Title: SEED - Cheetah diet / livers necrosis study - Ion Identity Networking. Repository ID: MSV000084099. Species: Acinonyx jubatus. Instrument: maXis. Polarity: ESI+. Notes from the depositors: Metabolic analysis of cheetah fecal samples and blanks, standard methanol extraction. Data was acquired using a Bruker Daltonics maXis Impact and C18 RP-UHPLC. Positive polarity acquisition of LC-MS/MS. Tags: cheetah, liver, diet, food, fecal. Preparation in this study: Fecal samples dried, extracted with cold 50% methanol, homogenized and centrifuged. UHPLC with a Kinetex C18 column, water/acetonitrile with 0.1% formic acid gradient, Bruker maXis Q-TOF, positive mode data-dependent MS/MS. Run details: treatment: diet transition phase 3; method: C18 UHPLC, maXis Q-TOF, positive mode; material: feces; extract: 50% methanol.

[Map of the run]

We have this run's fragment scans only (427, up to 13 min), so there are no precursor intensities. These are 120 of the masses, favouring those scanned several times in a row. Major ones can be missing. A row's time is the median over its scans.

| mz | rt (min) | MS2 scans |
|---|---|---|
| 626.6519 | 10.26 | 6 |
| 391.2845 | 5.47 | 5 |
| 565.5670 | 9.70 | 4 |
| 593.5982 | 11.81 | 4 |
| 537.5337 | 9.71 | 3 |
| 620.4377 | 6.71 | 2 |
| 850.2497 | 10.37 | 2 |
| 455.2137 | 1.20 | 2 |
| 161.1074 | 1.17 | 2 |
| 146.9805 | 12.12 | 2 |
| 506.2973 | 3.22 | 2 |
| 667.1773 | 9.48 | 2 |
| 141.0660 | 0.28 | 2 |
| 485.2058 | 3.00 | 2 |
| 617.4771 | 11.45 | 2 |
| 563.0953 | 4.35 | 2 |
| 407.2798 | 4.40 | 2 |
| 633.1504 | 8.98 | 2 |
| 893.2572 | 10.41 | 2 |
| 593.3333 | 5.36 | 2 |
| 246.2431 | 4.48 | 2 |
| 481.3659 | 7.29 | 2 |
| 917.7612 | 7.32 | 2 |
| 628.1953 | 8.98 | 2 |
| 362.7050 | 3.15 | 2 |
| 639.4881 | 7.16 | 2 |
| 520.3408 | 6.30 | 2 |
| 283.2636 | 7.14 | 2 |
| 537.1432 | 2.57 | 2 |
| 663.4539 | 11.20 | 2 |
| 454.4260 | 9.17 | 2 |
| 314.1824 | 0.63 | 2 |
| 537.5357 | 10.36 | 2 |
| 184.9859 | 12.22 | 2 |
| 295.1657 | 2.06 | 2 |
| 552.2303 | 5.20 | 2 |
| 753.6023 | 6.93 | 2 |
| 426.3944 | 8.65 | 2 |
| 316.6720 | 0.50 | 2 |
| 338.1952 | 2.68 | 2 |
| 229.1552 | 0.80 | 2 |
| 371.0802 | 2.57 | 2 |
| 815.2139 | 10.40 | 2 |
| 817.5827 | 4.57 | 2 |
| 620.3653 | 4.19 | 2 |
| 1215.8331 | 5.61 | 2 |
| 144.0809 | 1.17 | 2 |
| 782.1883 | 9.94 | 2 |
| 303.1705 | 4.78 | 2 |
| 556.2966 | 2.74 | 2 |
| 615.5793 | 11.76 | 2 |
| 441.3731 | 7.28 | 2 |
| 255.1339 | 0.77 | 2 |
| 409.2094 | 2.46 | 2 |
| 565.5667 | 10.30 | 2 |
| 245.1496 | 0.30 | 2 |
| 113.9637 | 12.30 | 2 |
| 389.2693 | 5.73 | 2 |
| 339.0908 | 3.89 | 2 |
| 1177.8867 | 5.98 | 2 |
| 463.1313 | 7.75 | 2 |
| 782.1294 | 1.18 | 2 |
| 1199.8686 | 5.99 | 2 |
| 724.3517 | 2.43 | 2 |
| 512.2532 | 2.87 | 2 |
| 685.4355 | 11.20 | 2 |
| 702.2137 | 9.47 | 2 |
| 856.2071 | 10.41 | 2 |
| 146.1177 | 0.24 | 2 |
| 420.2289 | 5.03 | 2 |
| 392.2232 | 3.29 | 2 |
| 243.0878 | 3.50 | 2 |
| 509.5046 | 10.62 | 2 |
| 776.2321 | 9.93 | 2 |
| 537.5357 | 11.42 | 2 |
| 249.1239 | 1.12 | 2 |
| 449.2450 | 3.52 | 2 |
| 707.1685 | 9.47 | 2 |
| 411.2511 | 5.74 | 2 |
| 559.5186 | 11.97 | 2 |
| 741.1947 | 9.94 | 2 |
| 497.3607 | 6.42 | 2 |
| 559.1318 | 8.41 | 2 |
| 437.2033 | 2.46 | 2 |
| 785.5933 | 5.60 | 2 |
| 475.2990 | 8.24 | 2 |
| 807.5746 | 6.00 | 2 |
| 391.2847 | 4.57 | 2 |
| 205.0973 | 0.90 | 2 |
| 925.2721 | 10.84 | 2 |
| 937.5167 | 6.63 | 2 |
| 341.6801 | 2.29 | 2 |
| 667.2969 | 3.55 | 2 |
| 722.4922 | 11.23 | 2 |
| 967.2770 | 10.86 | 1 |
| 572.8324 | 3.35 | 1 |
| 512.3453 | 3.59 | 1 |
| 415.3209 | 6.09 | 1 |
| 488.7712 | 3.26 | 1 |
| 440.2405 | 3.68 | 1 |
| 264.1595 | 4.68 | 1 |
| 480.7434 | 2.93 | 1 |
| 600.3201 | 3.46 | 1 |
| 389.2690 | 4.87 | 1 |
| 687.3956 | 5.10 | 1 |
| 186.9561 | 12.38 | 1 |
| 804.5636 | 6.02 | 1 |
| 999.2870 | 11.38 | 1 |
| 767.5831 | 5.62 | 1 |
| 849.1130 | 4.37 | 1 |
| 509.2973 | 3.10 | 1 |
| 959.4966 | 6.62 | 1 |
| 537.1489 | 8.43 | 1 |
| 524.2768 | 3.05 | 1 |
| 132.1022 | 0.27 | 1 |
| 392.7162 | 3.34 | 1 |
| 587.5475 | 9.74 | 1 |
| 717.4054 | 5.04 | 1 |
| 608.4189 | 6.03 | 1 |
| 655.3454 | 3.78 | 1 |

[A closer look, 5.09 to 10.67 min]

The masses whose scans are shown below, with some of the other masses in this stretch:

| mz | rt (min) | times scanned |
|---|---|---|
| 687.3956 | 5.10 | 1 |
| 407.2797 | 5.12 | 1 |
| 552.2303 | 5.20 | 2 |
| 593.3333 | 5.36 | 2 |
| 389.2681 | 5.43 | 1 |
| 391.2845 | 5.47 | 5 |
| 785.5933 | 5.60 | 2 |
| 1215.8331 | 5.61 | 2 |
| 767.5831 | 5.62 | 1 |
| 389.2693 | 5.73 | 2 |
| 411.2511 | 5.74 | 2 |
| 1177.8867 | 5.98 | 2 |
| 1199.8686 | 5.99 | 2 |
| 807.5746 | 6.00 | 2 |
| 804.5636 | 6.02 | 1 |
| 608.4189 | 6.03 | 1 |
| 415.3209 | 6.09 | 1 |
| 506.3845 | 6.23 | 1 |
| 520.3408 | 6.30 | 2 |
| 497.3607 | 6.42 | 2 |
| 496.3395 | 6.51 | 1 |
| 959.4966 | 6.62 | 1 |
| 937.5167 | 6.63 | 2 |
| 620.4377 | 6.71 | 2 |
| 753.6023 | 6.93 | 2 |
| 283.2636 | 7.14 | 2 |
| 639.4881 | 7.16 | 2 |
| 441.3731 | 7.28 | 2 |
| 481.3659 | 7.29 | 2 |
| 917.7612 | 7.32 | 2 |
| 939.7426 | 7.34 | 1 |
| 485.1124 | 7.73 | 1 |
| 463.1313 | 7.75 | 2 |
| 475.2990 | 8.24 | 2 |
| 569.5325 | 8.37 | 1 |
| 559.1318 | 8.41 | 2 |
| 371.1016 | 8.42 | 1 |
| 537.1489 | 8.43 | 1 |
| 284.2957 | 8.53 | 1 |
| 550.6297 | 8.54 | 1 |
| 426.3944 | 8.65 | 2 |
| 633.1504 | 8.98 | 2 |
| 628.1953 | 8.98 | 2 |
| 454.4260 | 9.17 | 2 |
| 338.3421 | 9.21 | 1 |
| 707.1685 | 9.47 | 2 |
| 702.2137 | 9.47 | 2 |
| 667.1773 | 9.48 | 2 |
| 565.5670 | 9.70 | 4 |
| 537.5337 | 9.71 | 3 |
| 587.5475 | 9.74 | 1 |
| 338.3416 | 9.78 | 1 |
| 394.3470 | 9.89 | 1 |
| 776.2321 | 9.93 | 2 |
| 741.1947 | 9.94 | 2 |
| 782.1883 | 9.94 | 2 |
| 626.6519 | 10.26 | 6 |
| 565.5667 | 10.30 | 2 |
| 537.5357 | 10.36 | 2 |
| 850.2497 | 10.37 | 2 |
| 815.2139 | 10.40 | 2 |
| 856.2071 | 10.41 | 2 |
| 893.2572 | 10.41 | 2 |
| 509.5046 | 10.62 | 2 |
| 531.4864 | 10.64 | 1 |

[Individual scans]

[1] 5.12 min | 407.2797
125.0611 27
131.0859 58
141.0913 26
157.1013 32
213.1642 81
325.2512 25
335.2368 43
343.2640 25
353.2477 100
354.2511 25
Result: Likely formula C24H38O5 ([M+H]+, ion C24H39O5+). Estimated probability 0.86. Likely class: Steroids and steroid derivatives.
Peak formulas, by exact mass:
  131.0859 C10H11+
  141.0913 C8H13O2+
  157.1013 C12H13+
  213.1642 C16H21+ loss of C8H18O5
  335.2368 C24H31O+
  343.2640 C23H35O2+ loss of CH2O2 + H2O
  353.2477 C24H33O2+ loss of 3 H2O
Structure candidates for C24H38O5 [M+H]+, most likely first:
  CC(CCC(=O)O)C1CCC2C3C(=CC(O)C12C)C1(C)CCC(O)CC1CC3O: 0.10
  3alpha,12beta-Dihydroxy-11-oxo-5beta-cholan-24-oic Acid, CC(CCC(=O)O)C1CCC2C3CCC4CC(O)CCC4(C)C3C(=O)C(O)C12C: 0.06
  CC(CCC(=O)O)C1CCC2C3C(O)CC4CC(O)CCC4(C)C3C(=O)CC12C: 0.03
  not listed: 0.81

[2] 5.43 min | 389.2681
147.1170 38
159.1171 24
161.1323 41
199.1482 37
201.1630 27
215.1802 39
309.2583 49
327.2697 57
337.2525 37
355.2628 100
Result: Level 3: related to the [M+H-H2O]+ ion of 12-Ketolithocholic acid, CC(CCC(=O)O)C1CCC2C3CCC4CC(O)CCC4(C)C3CC(=O)C12C, with +O (+15.9949 Da). That gives C24H37O4+. Suggests an extra oxygen (hydroxylated or oxidized form). Treat the relationship as a lead only.
Peak formulas, by exact mass:
  147.1170 C11H15+
  159.1171 C12H15+
  161.1323 C12H17+
  199.1482 C15H19+ loss of C9H18O4
  201.1630 C15H21+ loss of C9H16O4
  215.1802 C16H23+ loss of C8H14O4
  309.2583 C23H33+ loss of CH4O4
  327.2697 C23H35O+ loss of CH2O3

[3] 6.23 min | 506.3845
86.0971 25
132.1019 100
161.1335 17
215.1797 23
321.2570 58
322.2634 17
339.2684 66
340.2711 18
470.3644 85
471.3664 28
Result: [M+H]+ of C30H51NO5; probably leucinodeoxycholic acid, CC(C)CC(NC(=O)CCC(C)C1CCC2C3CCC4CC(O)CCC4(C)C3CC(O)C12C)C(=O)O or a near isomer. Estimated probability 0.75.
Peak formulas, by exact mass:
  86.0971 C5H12N+
  132.1019 C6H14NO2+
  161.1335 C12H17+
  215.1797 C16H23+
  470.3644 C30H48NO3+ loss of 2 H2O

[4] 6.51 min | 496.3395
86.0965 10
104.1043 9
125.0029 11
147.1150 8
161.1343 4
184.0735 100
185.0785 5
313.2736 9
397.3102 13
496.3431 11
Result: The ion is C24H51NO7P+. Estimated probability 0.99.
Peak formulas, by exact mass:
  86.0965 C5H12N+
  184.0735 C5H15NO4P+
  313.2736 C19H37O3+ loss of C5H14NO4P
  496.3431 C24H51NO7P+ (precursor)

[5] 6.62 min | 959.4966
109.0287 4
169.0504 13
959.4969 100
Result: Likely formula C49H76O17 ([M+Na]+, ion C49H76NaO17+). This ion alone may not settle the call. Estimated probability 0.91.
Peak formulas, by exact mass:
  109.0287 C6H5O2+
  169.0504 C8H9O4+
  959.4969 C49H76NaO17+ (precursor)

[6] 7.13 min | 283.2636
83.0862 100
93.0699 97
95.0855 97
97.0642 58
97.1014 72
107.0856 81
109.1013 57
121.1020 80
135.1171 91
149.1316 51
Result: Likely formula C18H34O2 ([M+H]+, ion C18H35O2+). Estimated probability 0.85.
Peak formulas, by exact mass:
  83.0862 C6H11+
  93.0699 C7H9+
  95.0855 C7H11+ loss of C11H24O2
  97.0642 C6H9O+ loss of C12H26O
  97.1014 C7H13+ loss of C11H22O2
  107.0856 C8H11+
  109.1013 C8H13+ loss of C10H22O2
  121.1020 C9H13+
  135.1171 C10H15+

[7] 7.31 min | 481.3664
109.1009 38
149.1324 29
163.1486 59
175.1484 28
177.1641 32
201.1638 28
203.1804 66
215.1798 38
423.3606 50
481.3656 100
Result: Likely formula C30H50O3 ([M+Na]+, ion C30H50NaO3+). Estimated probability 0.87.
Peak formulas, by exact mass:
  109.1009 C8H13+
  149.1324 C11H17+
  163.1486 C12H19+
  175.1484 C13H19+
  177.1641 C13H21+
  201.1638 C15H21+
  203.1804 C15H23+
  215.1798 C16H23+
  423.3606 C28H48NaO+ loss of C2H2O2
  481.3656 C30H50NaO3+ (precursor)

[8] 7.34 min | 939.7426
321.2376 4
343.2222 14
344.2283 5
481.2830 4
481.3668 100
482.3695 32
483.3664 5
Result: Comes out with scan 7, and the two masses fit one molecule, C30H50O3, as [M+Na]+ there and [2M+Na]+ here. That would make the ion C60H100NaO6+.
Peak formulas, by exact mass:
  483.3664 C26H52NaO6+

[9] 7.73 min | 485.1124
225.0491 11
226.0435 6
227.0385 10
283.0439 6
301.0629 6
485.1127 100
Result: Reads as siloxane background ion. This scan alone may not settle the call. Estimated probability 0.93.

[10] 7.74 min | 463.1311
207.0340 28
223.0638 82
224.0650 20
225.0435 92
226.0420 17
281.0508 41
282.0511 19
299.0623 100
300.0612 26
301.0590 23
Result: No annotation.

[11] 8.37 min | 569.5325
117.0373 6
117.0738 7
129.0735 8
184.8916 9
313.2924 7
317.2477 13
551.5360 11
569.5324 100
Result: Reads as inorganic or metal-containing ion. This scan alone may not settle the call. Estimated probability 0.78.

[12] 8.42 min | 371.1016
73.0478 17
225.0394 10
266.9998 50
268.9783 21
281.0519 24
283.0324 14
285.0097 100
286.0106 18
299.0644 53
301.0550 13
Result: Unassigned.

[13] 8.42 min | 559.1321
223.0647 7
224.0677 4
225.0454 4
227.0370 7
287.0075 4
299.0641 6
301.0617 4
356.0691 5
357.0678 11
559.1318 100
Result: Reads as siloxane background ion. This scan alone may not settle the call. Estimated probability 0.93.

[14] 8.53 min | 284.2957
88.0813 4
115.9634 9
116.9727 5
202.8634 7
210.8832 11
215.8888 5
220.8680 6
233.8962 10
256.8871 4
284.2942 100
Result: Reads as inorganic or metal-containing ion. Estimated probability 0.80.

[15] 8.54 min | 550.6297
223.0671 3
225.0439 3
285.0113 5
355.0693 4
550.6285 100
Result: Reads as siloxane background ion. Estimated probability 0.95.

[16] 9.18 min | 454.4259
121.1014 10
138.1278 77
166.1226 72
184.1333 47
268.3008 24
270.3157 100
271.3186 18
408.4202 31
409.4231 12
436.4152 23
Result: Tentatively 10-(octadecylamino)-10-oxodecanoic acid, CCCCCCCCCCCCCCCCCCNC(=O)CCCCCCCCC(=O)O or a related isomer (C28H55NO3, [M+H]+). Estimated probability 0.69.
Peak formulas, by exact mass:
  121.1014 C9H13+
  138.1278 C9H16N+
  166.1226 C10H16NO+
  184.1333 C10H18NO2+
  268.3008 C18H38N+ loss of C10H18O3
  270.3157 C18H40N+ loss of C10H16O3
  408.4202 C27H54NO+ loss of CH2O2
  436.4152 C28H54NO2+ loss of H2O

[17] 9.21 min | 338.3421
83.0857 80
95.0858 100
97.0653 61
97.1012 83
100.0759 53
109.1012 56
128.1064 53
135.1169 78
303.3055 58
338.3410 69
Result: Likely formula C22H43NO ([M+H]+, ion C22H44NO+). Estimated probability 0.97. Likely class: Fatty Acyls.
Peak formulas, by exact mass:
  83.0857 C6H11+
  95.0858 C7H11+
  97.0653 C6H9O+
  97.1012 C7H13+
  100.0759 C5H10NO+
  109.1012 C8H13+
  128.1064 C7H14NO+
  135.1169 C10H15+
  303.3055 C22H39+ loss of H2O + NH3
  338.3410 C22H44NO+ (precursor)

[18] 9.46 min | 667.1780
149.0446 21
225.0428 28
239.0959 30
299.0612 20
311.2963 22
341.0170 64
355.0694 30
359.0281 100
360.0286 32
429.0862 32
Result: Reads as siloxane background ion. Estimated probability 0.95.

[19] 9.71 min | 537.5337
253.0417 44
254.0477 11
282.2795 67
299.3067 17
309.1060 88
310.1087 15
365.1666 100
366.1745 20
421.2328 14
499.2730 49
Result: The ion is C34H69N2O2+. Some main peaks are unassigned, so the spectrum may be mixed.

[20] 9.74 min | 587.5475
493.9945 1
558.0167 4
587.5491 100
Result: The ion is C36H72N2NaO2+. This ion alone may not settle the call.

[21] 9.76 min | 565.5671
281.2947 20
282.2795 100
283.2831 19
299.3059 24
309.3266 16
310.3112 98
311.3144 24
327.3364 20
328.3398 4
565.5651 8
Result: [M+H]+ of C36H72N2O2; probably N-[2-(hexadecanoylamino)ethyl]octadecanamide, CCCCCCCCCCCCCCCCCC(=O)NCCNC(=O)CCCCCCCCCCCCCCC or a near isomer. Estimated probability 0.73.
Peak formulas, by exact mass:
  281.2947 C18H37N2+
  282.2795 C18H36NO+
  299.3059 C18H39N2O+
  309.3266 C20H41N2+
  310.3112 C20H40NO+
  327.3364 C20H43N2O+
  565.5651 C36H73N2O2+ (precursor)

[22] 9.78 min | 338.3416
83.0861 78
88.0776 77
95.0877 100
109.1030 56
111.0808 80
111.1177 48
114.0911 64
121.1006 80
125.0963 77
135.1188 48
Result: Likely formula C22H43NO ([M+H]+, ion C22H44NO+). Estimated probability 0.81.
Peak formulas, by exact mass:
  83.0861 C6H11+
  111.0808 C7H11O+
  111.1177 C8H15+
  114.0911 C6H12NO+
  121.1006 C9H13+
  125.0963 C8H13O+

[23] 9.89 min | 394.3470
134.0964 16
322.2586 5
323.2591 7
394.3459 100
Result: [M+H]+ of C28H43N; probably DODPA, CC(C)(C)CC(C)(C)c1ccc(Nc2ccc(C(C)(C)CC(C)(C)C)cc2)cc1 or a near isomer. This scan alone may not settle the call. Estimated probability 0.76.
Peak formulas, by exact mass:
  134.0964 C9H12N+
  394.3459 C28H44N+ (precursor)
Structure candidates for C28H43N [M+H]+, most likely first:
  DODPA, CC(C)(C)CC(C)(C)c1ccc(Nc2ccc(C(C)(C)CC(C)(C)C)cc2)cc1: 0.43
  CCCCCC(C)(C)c1ccc(Nc2ccc(C(C)(C)CCCCC)cc2)cc1: 0.12
  CCC(C)(C)C(C)(C)c1ccc(Nc2ccc(C(C)(C)C(C)(C)CC)cc2)cc1: 0.04
  CCCC(C)C(C)(C)c1ccc(Nc2ccc(C(C)(C)C(C)CCC)cc2)cc1: 0.03
  not listed: 0.38

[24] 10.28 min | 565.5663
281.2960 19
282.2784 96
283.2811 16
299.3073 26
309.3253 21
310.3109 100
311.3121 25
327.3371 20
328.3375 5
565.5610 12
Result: [M+H]+ of C36H72N2O2; probably N-[2-(hexadecanoylamino)ethyl]octadecanamide, CCCCCCCCCCCCCCCCCC(=O)NCCNC(=O)CCCCCCCCCCCCCCC or a near isomer.

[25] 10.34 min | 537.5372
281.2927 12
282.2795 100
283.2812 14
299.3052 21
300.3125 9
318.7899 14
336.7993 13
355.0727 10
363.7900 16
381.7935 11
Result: Tentatively N-[2-(hexadecanoylamino)ethyl]hexadecanamide, CCCCCCCCCCCCCCCC(=O)NCCNC(=O)CCCCCCCCCCCCCCC or a related isomer (C34H68N2O2, [M+H]+). Estimated probability 0.63.
Peak formulas, by exact mass:
  282.2795 C18H36NO+
  299.3052 C18H39N2O+

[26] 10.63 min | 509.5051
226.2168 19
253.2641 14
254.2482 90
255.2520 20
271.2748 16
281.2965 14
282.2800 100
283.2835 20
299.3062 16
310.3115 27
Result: Tentatively N-[2-(tetradecanoylamino)ethyl]hexadecanamide, CCCCCCCCCCCCCCCC(=O)NCCNC(=O)CCCCCCCCCCCCC or a related isomer (C32H64N2O2, [M+H]+). Estimated probability 0.50.
Peak formulas, by exact mass:
  226.2168 C14H28NO+
  253.2641 C16H33N2+
  254.2482 C16H32NO+
  271.2748 C16H35N2O+
  281.2965 C18H37N2+
  282.2800 C18H36NO+
  299.3062 C18H39N2O+
  310.3115 C20H40NO+ loss of C12H25NO

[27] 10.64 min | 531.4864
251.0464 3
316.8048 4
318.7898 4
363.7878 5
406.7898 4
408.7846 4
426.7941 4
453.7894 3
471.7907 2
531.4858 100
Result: Appears at about the same time as scan 26, and the two masses fit one molecule, C32H64N2O2, as [M+H]+ there and [M+Na]+ here. So this ion is probably C32H64N2NaO2+.

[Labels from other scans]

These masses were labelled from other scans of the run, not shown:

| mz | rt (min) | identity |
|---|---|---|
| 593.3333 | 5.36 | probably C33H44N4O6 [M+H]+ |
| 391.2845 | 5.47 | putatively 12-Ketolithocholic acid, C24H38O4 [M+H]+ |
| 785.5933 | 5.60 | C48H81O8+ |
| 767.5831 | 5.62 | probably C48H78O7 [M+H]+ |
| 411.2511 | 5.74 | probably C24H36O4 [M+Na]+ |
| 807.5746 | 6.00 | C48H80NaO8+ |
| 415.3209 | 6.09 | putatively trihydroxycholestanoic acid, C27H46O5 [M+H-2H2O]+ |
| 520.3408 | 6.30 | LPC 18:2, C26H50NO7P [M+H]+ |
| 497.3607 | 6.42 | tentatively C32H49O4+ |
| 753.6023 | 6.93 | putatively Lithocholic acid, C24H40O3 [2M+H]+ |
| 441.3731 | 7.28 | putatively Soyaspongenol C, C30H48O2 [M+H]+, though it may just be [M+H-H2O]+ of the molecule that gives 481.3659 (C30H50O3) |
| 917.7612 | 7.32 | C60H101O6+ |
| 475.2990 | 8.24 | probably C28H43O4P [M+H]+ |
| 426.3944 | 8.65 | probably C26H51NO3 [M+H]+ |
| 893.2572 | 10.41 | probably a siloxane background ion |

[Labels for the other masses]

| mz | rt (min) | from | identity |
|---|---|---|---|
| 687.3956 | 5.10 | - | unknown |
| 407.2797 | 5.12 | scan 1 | probably C24H38O5 [M+H]+ |
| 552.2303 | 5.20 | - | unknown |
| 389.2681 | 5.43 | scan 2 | C24H37O4+ |
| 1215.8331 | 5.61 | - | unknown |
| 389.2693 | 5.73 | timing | probably [M+H]+ of the molecule that gives 411.2511 (C24H36O4) |
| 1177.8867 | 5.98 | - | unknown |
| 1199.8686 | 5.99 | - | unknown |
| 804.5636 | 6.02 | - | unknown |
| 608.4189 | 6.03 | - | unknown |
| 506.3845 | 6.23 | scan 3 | likely leucinodeoxycholic acid or an isomer, C30H51NO5 [M+H]+ |
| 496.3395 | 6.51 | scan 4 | C24H51NO7P+ |
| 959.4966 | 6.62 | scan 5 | probably C49H76O17 [M+Na]+ |
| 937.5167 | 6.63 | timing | probably [M+H]+ of the molecule that gives 959.4966 (C49H76O17) |
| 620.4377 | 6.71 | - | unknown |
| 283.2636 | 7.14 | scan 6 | probably C18H34O2 [M+H]+ |
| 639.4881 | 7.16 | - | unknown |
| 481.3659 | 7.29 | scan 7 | probably C30H50O3 [M+Na]+ |
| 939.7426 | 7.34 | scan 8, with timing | probably [2M+Na]+ of the molecule that gives 481.3659 (C30H50O3) |
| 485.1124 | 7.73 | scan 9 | probably a siloxane background ion |
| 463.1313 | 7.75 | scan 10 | unknown |
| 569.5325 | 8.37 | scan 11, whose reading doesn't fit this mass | unknown |
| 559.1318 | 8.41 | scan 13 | probably a siloxane background ion |
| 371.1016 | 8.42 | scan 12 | unknown |
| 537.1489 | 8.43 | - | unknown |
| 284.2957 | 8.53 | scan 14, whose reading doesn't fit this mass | unknown |
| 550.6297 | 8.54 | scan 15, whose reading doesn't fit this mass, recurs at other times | unknown (perhaps background, or a peak's tail) |
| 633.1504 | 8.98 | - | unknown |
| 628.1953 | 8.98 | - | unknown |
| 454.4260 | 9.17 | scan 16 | tentatively 10-(octadecylamino)-10-oxodecanoic acid or an isomer, C28H55NO3 [M+H]+, usually a lab contaminant |
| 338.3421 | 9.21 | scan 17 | probably C22H43NO [M+H]+ |
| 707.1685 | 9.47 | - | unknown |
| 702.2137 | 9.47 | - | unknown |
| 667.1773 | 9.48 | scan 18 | probably a siloxane background ion |
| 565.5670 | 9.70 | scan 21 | likely N-[2-(hexadecanoylamino)ethyl]octadecanamide or an isomer, C36H72N2O2 [M+H]+, usually a lab contaminant |
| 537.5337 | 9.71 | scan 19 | probably C34H69N2O2+ (the spectrum may be mixed) |
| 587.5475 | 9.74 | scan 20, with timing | probably [M+Na]+ of the molecule that gives 565.5670 (likely N-[2-(hexadecanoylamino)ethyl]octadecanamide or an isomer), usually a lab contaminant |
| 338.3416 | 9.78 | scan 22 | probably C22H43NO [M+H]+ |
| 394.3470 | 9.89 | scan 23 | likely DODPA or an isomer, C28H43N [M+H]+, usually a lab contaminant |
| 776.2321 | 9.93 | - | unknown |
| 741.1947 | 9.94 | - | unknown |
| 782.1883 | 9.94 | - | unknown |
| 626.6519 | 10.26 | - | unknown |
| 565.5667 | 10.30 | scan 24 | likely N-[2-(hexadecanoylamino)ethyl]octadecanamide or an isomer, C36H72N2O2 [M+H]+, usually a lab contaminant |
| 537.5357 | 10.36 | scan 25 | tentatively N-[2-(hexadecanoylamino)ethyl]hexadecanamide or an isomer, C34H68N2O2 [M+H]+, usually a lab contaminant |
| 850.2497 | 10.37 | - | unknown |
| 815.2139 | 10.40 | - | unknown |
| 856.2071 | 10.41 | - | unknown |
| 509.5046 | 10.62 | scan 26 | tentatively N-[2-(tetradecanoylamino)ethyl]hexadecanamide or an isomer, C32H64N2O2 [M+H]+, usually a lab contaminant |
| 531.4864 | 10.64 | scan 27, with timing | probably [M+Na]+ of the molecule that gives 509.5046 (C32H64N2O2), usually a lab contaminant |

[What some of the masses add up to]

- At 5.74 min, 2 masses probably come from one molecule, C24H36O4: 411.2511 [M+Na]+ and 389.2693 [M+H]+.
- At 6.62 min, 2 masses probably come from one molecule, C49H76O17: 959.4966 [M+Na]+ and 937.5167 [M+H]+.
- At 7.29 min, 2 masses probably come from one molecule, C30H50O3: 481.3659 [M+Na]+ and 939.7426 [2M+Na]+.
- At 9.70 min, 2 masses probably come from one molecule, likely N-[2-(hexadecanoylamino)ethyl]octadecanamide or an isomer (C36H72N2O2), usually a lab contaminant: 565.5670 [M+H]+ and 587.5475 [M+Na]+.
- At 10.62 min, 2 masses probably come from one molecule, tentatively N-[2-(tetradecanoylamino)ethyl]hexadecanamide or an isomer (C32H64N2O2), usually a lab contaminant: 509.5046 [M+H]+ and 531.4864 [M+Na]+.